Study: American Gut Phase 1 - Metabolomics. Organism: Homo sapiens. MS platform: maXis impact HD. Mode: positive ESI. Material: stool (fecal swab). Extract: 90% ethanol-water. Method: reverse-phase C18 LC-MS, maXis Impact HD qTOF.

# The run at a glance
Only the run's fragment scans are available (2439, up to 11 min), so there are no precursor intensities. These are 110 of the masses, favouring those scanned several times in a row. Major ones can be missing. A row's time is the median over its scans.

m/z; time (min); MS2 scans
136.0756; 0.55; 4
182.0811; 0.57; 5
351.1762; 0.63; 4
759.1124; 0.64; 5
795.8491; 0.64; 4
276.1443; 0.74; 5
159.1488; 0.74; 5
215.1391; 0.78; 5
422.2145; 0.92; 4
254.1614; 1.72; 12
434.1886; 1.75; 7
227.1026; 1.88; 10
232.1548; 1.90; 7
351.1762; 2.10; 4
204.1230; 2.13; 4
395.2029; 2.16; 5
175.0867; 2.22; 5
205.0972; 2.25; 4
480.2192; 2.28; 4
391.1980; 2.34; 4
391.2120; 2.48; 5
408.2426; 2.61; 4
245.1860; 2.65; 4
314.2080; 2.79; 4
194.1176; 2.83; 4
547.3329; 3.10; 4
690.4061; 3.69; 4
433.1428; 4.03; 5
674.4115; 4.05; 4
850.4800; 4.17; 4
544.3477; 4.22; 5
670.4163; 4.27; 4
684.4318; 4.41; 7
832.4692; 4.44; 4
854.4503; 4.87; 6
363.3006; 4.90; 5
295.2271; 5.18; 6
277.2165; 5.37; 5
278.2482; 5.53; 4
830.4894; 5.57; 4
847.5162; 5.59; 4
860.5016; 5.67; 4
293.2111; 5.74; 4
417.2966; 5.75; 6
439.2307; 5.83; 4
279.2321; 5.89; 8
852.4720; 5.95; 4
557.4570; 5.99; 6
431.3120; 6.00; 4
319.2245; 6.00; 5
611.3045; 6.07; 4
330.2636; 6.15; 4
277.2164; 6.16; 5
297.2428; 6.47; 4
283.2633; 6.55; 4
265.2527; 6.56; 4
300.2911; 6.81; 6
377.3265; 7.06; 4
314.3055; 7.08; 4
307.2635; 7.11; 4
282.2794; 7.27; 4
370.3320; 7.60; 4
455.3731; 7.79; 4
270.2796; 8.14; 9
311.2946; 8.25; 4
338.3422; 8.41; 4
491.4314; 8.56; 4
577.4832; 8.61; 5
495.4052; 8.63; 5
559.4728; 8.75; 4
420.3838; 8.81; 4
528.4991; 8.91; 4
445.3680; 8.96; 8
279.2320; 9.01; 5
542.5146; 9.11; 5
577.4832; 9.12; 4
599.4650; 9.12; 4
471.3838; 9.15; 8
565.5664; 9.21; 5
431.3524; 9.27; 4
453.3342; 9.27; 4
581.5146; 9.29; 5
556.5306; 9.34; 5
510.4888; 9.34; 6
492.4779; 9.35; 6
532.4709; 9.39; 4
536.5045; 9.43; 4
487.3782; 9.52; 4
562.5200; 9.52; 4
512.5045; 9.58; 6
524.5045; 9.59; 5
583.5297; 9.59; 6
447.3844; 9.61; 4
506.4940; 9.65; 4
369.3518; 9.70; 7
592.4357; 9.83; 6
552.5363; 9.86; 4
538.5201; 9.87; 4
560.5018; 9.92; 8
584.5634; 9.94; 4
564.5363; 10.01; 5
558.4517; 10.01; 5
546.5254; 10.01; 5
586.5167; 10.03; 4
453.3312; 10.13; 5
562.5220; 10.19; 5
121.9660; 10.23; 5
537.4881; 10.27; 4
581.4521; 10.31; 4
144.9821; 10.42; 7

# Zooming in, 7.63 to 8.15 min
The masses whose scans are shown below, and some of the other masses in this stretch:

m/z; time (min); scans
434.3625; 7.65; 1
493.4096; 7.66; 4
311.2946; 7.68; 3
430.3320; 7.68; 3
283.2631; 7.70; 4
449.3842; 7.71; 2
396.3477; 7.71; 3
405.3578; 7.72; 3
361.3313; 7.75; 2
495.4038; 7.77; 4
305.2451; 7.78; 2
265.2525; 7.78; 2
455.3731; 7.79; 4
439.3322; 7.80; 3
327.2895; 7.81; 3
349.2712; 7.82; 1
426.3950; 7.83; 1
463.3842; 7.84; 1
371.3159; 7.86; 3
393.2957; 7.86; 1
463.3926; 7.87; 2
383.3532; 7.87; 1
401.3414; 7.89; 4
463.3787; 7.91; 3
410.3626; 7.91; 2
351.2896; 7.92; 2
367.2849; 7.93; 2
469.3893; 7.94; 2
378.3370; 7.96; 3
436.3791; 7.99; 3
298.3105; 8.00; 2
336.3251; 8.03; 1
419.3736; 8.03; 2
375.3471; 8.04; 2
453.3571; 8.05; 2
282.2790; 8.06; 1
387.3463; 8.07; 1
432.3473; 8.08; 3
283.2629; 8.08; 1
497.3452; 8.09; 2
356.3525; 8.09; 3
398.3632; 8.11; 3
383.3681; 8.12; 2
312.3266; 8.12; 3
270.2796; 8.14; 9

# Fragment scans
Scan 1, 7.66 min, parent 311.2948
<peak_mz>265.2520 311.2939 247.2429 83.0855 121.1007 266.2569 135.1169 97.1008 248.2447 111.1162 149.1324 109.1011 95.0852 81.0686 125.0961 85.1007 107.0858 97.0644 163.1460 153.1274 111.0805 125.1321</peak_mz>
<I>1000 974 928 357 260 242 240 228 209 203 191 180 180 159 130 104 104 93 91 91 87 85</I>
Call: Likely formula C20H38O2 ([M+H]+, ion C20H39O2+). Estimated probability 0.98. Class: Fatty Acyls.
Assigned peaks: 83.0855: C6H11+ | 85.1007: C6H13+ | 95.0852: C7H11+ | 97.0644: C6H9O+ | 97.1008: C7H13+ | 107.0858: C8H11+ | 109.1011: C8H13+ | 111.0805: C7H11O+ | 111.1162: C8H15+ | 121.1007: C9H13+ | 125.0961: C8H13O+ | 125.1321: C9H17+ | 135.1169: C10H15+ | 149.1324: C11H17+ | 153.1274: C10H17O+ | 265.2520: C18H33O+ (loss of C2H6O) | 311.2939: C20H39O2+ (precursor)

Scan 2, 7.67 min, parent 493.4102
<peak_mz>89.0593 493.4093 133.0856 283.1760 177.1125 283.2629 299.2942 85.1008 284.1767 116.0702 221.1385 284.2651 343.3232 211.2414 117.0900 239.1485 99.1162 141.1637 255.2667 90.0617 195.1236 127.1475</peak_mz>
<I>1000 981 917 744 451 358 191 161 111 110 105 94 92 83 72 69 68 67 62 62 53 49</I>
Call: Likely formula C27H56O7 ([M+H]+, ion C27H57O7+). Estimated probability 0.92.
Candidates for C27H56O7 [M+H]+, with the chance of each: 45% CCCCCCCCCCCCCCCOCCOCCOCCOCCOCCOCCO | 55% none of these
Assigned peaks: 85.1008: C6H13+ | 99.1162: C7H15+ | 117.0900: C6H13O2+ | 127.1475: C9H19+ | 141.1637: C10H21+ | 211.2414: C15H31+ | 239.1485: C10H23O6+ | 255.2667: C17H35O+ | 299.2942: C19H39O2+ | 493.4093: C27H57O7+ (precursor)

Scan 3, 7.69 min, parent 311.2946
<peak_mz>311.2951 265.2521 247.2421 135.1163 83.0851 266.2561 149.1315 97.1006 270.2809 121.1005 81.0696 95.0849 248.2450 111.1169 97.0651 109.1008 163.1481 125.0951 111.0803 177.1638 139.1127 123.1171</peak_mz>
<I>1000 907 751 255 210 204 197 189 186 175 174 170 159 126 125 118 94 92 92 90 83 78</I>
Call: Likely formula C20H38O2 ([M+H]+, ion C20H39O2+). Estimated probability 0.98. Class: Fatty Acyls.
Assigned peaks: 81.0696: C6H9+ | 83.0851: C6H11+ | 95.0849: C7H11+ | 97.0651: C6H9O+ | 97.1006: C7H13+ | 109.1008: C8H13+ | 111.0803: C7H11O+ | 111.1169: C8H15+ | 121.1005: C9H13+ | 123.1171: C9H15+ | 125.0951: C8H13O+ | 135.1163: C10H15+ | 149.1315: C11H17+ | 163.1481: C12H19+ | 247.2421: C18H31+ | 265.2521: C18H33O+ (loss of C2H6O) | 311.2951: C20H39O2+ (precursor)

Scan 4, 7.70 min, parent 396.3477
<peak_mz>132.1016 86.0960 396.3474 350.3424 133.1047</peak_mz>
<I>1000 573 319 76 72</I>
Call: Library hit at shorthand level: FA 18:1 amide of leucine | C24H45NO3 | [M+H]+. (N-acyl amide).
Assigned peaks: 86.0960: C5H12N+ | 132.1016: C6H14NO2+ | 350.3424: C23H44NO+ (loss of CH2O2)

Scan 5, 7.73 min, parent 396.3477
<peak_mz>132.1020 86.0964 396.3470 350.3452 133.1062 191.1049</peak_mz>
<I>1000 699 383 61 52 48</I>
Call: C24H45NO3, seen as [M+H]+: FA 18:1 amide of leucine. Class: N-acyl amide.
Assigned peaks: 86.0964: C5H12N+ | 132.1020: C6H14NO2+ | 396.3470: C24H46NO3+ (precursor)

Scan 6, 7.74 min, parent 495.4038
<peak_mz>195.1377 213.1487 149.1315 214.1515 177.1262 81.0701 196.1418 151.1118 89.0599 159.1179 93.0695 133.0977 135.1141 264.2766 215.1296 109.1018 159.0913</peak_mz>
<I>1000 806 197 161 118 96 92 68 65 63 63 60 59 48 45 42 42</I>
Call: Likely formula C30H54O5 ([M+H]+, ion C30H55O5+). Estimated probability 0.94.
Assigned peaks: 81.0701: C6H9+ | 93.0695: C7H9+ | 109.1018: C8H13+ | 149.1315: C11H17+ | 151.1118: C10H15O+ | 177.1262: C12H17O+ | 195.1377: C12H19O2+ | 213.1487: C12H21O3+

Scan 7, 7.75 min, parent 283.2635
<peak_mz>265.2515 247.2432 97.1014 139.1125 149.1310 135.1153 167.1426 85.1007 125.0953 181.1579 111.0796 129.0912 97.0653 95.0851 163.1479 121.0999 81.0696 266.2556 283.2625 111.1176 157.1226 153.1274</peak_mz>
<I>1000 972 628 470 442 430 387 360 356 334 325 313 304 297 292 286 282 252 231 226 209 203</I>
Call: Composition C18H35O2+; not identified further. Estimated probability 1.00.
Assigned peaks: 81.0696: C6H9+ | 85.1007: C6H13+ | 95.0851: C7H11+ | 97.0653: C6H9O+ | 97.1014: C7H13+ | 111.0796: C7H11O+ | 111.1176: C8H15+ | 125.0953: C8H13O+ | 129.0912: C7H13O2+ | 153.1274: C10H17O+ | 157.1226: C9H17O2+ | 167.1426: C11H19O+ | 181.1579: C12H21O+ | 265.2515: C18H33O+ (loss of H2O) | 283.2625: C18H35O2+ (precursor)

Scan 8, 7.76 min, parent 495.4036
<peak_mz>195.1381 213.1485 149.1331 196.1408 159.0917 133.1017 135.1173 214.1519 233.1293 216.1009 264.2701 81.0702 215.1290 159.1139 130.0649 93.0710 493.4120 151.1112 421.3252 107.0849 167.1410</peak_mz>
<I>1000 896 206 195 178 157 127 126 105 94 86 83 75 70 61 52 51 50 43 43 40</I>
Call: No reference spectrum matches. Formula: undetermined. Small ions: 159.0917 C10H11N2+, 151.1112 C10H15O+, 130.0649 C9H8N+, 81.0702 C6H9+. Often a marker: 159.0917 (tryptophan immonium); isomers are possible.

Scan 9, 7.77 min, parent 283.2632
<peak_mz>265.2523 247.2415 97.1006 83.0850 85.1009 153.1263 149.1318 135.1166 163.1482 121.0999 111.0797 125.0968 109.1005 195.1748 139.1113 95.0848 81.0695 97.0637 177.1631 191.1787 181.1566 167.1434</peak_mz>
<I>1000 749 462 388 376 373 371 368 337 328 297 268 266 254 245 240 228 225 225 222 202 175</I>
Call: Composition C18H35O2+; not identified further. Estimated probability 1.00.
Assigned peaks: 81.0695: C6H9+ | 83.0850: C6H11+ | 85.1009: C6H13+ | 95.0848: C7H11+ | 97.0637: C6H9O+ | 97.1006: C7H13+ | 109.1005: C8H13+ | 111.0797: C7H11O+ | 125.0968: C8H13O+ | 135.1166: C10H15+ | 139.1113: C9H15O+ | 149.1318: C11H17+ | 153.1263: C10H17O+ | 167.1434: C11H19O+ | 195.1748: C13H23O+ (loss of C5H12O) | 247.2415: C18H31+ (loss of 2 H2O) | 265.2523: C18H33O+ (loss of H2O)

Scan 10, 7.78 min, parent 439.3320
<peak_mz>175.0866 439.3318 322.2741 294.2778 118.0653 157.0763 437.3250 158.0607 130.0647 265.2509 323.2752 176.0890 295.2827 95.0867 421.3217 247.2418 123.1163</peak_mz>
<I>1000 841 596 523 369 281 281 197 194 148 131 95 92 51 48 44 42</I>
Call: Likely formula C28H42N2O2 ([M+H]+, ion C28H43N2O2+). Estimated probability 0.97. Class: Indoles and derivatives.
Candidates for C28H42N2O2 [M+H]+, with the chance of each: 19% N-[2-(1H-indol-3-yl)-2-oxoethyl]octadec-9-enamide, CCCCCCCCC=CCCCCCCCC(=O)NCC(=O)c1c[nH]c2ccccc12 (in silico) | 81% none of these
Assigned peaks: 118.0653: C8H8N+ | 123.1163: C9H15+ | 130.0647: C9H8N+ | 157.0763: C10H9N2+ | 158.0607: C10H8NO+ | 175.0866: C10H11N2O+ | 247.2418: C18H31+ | 294.2778: C19H36NO+ | 322.2741: C20H36NO2+ | 421.3217: C28H41N2O+ (loss of H2O) | 439.3318: C28H43N2O2+ (precursor)

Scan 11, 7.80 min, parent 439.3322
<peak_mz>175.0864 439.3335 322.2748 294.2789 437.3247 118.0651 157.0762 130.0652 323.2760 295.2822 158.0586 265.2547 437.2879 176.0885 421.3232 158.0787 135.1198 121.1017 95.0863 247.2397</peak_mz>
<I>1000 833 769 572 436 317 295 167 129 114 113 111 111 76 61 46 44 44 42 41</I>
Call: Likely formula C28H42N2O2 ([M+H]+, ion C28H43N2O2+). Estimated probability 0.97.
Candidates for C28H42N2O2 [M+H]+, with the chance of each: 19% N-[2-(1H-indol-3-yl)-2-oxoethyl]octadec-9-enamide, CCCCCCCCC=CCCCCCCCC(=O)NCC(=O)c1c[nH]c2ccccc12 (in silico) | 81% none of these
Assigned peaks: 95.0863: C7H11+ | 118.0651: C8H8N+ | 121.1017: C9H13+ | 130.0652: C9H8N+ | 157.0762: C10H9N2+ | 175.0864: C10H11N2O+ | 294.2789: C19H36NO+ | 439.3335: C28H43N2O2+ (precursor)

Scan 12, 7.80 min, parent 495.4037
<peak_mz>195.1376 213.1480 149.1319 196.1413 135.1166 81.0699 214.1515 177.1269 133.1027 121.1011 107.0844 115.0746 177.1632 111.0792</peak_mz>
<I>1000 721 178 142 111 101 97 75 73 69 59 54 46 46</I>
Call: Likely formula C30H54O5 ([M+H]+, ion C30H55O5+). Estimated probability 0.94.
Assigned peaks: 81.0699: C6H9+ | 107.0844: C8H11+ | 111.0792: C7H11O+ | 115.0746: C6H11O2+ | 121.1011: C9H13+ | 135.1166: C10H15+ | 149.1319: C11H17+ | 177.1269: C12H17O+ | 177.1632: C13H21+ | 195.1376: C12H19O2+ | 213.1480: C12H21O3+

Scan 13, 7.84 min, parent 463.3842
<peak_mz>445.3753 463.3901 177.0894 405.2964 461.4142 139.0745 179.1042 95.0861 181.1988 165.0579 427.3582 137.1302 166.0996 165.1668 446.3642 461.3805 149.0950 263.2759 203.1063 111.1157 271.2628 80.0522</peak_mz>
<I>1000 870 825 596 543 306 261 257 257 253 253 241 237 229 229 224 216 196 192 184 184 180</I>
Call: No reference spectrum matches. Formula: undetermined.

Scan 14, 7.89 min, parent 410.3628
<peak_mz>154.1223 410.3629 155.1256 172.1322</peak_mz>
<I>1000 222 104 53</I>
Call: Likely formula C25H47NO3 ([M+H]+, ion C25H48NO3+). Estimated probability 1.00. Class: Carboxylic acids and derivatives.
Candidates for C25H47NO3 [M+H]+, with the chance of each: 23% CCCCCCCCCCCCCCCC(=O)NCC1(CC(=O)O)CCCCC1 (in silico) | 77% none of these
Assigned peaks: 154.1223: C9H16NO+ | 172.1322: C9H18NO2+ | 410.3629: C25H48NO3+ (precursor)

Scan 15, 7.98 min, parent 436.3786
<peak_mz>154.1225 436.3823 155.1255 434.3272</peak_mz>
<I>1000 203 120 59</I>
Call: Likely formula C27H49NO3 ([M+H]+, ion C27H50NO3+). Estimated probability 0.97.
Assigned peaks: 154.1225: C9H16NO+ | 436.3823: C27H50NO3+ (precursor)

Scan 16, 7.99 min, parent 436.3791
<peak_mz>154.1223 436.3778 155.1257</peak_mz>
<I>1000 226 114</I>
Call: Likely formula C27H49NO3 ([M+H]+, ion C27H50NO3+). Estimated probability 0.98.
Assigned peaks: 154.1223: C9H16NO+ | 436.3778: C27H50NO3+ (precursor)

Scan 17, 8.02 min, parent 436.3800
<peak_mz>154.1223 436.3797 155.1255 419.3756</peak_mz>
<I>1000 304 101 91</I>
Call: Likely formula C27H49NO3 ([M+H]+, ion C27H50NO3+). Estimated probability 0.98.
Assigned peaks: 154.1223: C9H16NO+ | 436.3797: C27H50NO3+ (precursor)

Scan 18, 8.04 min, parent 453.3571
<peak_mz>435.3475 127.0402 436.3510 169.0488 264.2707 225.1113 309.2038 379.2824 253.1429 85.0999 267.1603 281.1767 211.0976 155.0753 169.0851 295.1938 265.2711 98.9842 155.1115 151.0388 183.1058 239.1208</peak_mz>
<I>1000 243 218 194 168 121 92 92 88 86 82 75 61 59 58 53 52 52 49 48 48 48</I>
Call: Ion formula probably C27H49O5+. Estimated probability 0.86.
Candidates for C27H48O5 [M+H]+, with the chance of each: 14% CC(C)CCCC(C)C1CCC2C3CC(OO)C4(OO)CC(O)CCC4(C)C3CCC12C | 86% none of these
Assigned peaks: 151.0388: C8H7O3+ | 169.0488: C8H9O4+ | 169.0851: C9H13O3+ | 225.1113: C12H17O4+ | 253.1429: C14H21O4+ | 379.2824: C23H39O4+ (loss of C4H10O) | 435.3475: C27H47O4+ (loss of H2O)

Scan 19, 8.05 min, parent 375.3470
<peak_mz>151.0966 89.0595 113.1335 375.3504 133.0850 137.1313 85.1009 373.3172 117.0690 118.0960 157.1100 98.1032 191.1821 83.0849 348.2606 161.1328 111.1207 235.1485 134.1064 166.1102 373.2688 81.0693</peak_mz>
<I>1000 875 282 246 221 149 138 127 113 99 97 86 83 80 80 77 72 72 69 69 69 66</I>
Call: Likely formula C22H46O4 ([M+H]+, ion C22H47O4+). Estimated probability 0.98. Class: Organooxygen compounds.
Candidates for C22H46O4 [M+H]+, with the chance of each: 39% 2-[2-(2-hexadecoxyethoxy)ethoxy]ethanol, CCCCCCCCCCCCCCCCOCCOCCOCCO | 5% 2-[2-(2-hexadecan-6-yloxyethoxy)ethoxy]ethanol, CCCCCCCCCCC(CCCCC)OCCOCCOCCO | 4% 2-(3-hexadecoxy-2-methoxypropoxy)ethanol, CCCCCCCCCCCCCCCCOCC(COCCO)OC | 3% 2-[2-[2-(2-hexyldecoxy)ethoxy]ethoxy]ethanol, CCCCCCCCC(CCCCCC)COCCOCCOCCO | 49% none of these
Assigned peaks: 81.0693: C6H9+ | 83.0849: C6H11+ | 85.1009: C6H13+ | 137.1313: C10H17+ | 151.0966: C6H15O4+ | 161.1328: C12H17+ | 375.3504: C22H47O4+ (precursor)

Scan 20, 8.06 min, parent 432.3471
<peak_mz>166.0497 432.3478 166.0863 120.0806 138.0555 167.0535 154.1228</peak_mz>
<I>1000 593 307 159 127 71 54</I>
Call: Likely formula C27H45NO3 ([M+H]+, ion C27H46NO3+). Estimated probability 0.95.
Candidates for C27H45NO3 [M+H]+, with the chance of each: 10% Cc1cc(O)c(N=O)c2c1OC(C)(CCCC(C)CCCC(C)CCCC(C)C)CC2 | 3% N-Stearoyl phenylalanine, CCCCCCCCCCCCCCCCCC(=O)NC(Cc1ccccc1)C(=O)O | 87% none of these
Assigned peaks: 120.0806: C8H10N+ | 138.0555: C7H8NO2+ | 154.1228: C9H16NO+ | 166.0497: C8H8NO3+ | 166.0863: C9H12NO2+ | 432.3478: C27H46NO3+ (precursor)

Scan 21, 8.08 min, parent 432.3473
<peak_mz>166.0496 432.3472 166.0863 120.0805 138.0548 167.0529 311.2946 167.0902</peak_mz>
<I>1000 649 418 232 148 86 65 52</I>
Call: Likely formula C27H45NO3 ([M+H]+, ion C27H46NO3+). Estimated probability 0.96.
Candidates for C27H45NO3 [M+H]+, with the chance of each: 10% Cc1cc(O)c(N=O)c2c1OC(C)(CCCC(C)CCCC(C)CCCC(C)C)CC2 | 3% N-Stearoyl phenylalanine, CCCCCCCCCCCCCCCCCC(=O)NC(Cc1ccccc1)C(=O)O | 87% none of these
Assigned peaks: 120.0805: C8H10N+ | 138.0548: C7H8NO2+ | 166.0496: C8H8NO3+ | 166.0863: C9H12NO2+ | 311.2946: C20H39O2+ | 432.3472: C27H46NO3+ (precursor)

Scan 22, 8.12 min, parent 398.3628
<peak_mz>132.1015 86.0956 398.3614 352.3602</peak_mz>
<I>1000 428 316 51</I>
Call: C24H47NO3, [M+H]+, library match (level 2). SMILES CCCCCCCCCCCCCCCCCC(=O)NC(CC(C)C)C(=O)O The spectrum does not place double bonds or branches.
Assigned peaks: 86.0956: C5H12N+ | 132.1015: C6H14NO2+ | 398.3614: C24H48NO3+ (precursor)

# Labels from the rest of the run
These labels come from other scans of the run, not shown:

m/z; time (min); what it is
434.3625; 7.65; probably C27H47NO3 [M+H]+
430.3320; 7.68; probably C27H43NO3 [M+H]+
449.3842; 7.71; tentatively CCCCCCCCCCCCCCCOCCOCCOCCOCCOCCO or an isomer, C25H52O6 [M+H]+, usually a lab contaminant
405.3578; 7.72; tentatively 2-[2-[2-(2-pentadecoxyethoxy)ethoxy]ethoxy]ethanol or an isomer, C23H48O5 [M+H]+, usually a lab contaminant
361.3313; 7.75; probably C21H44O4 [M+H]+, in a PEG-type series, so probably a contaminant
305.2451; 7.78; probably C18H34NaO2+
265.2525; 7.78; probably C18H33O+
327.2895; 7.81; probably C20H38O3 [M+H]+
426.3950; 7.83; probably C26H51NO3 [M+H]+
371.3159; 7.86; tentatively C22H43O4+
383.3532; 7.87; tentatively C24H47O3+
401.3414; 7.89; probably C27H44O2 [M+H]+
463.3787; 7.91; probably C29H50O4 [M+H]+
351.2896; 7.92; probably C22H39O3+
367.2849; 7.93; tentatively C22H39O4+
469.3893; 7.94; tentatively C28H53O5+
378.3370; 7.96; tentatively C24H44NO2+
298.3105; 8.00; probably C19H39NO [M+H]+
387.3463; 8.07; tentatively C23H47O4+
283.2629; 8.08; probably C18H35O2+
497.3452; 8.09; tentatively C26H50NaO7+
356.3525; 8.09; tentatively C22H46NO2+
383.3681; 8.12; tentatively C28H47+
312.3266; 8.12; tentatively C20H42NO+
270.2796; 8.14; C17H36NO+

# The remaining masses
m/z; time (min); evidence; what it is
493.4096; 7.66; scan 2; probably C27H56O7 [M+H]+, in a PEG-type series, so probably a contaminant
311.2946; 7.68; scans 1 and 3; probably C20H38O2 [M+H]+
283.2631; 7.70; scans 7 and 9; C18H35O2+
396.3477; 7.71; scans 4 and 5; putatively FA 18:1 amide of leucine, C24H45NO3 [M+H]+
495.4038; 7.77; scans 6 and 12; probably C30H54O5 [M+H]+
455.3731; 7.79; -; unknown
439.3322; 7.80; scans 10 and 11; probably C28H42N2O2 [M+H]+
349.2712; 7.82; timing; probably [M+Na]+ of the molecule that gives 327.2895 (C20H38O3)
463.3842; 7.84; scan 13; unknown
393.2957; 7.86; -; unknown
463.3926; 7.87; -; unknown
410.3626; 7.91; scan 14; probably C25H47NO3 [M+H]+
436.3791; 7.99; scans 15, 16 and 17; probably C27H49NO3 [M+H]+
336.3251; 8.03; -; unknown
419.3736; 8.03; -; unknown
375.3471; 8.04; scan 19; probably C22H46O4 [M+H]+
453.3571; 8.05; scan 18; tentatively C27H49O5+
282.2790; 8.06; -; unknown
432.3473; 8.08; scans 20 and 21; probably C27H45NO3 [M+H]+
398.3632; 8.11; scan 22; putatively CCCCCCCCCCCCCCCCCC(=O)NC(CC(C)C)C(=O)O or an isomer, C24H47NO3 [M+H]+

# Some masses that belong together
- At 7.81 min, 2 masses probably come from one molecule, C20H38O3: 327.2895 [M+H]+ and 349.2712 [M+Na]+.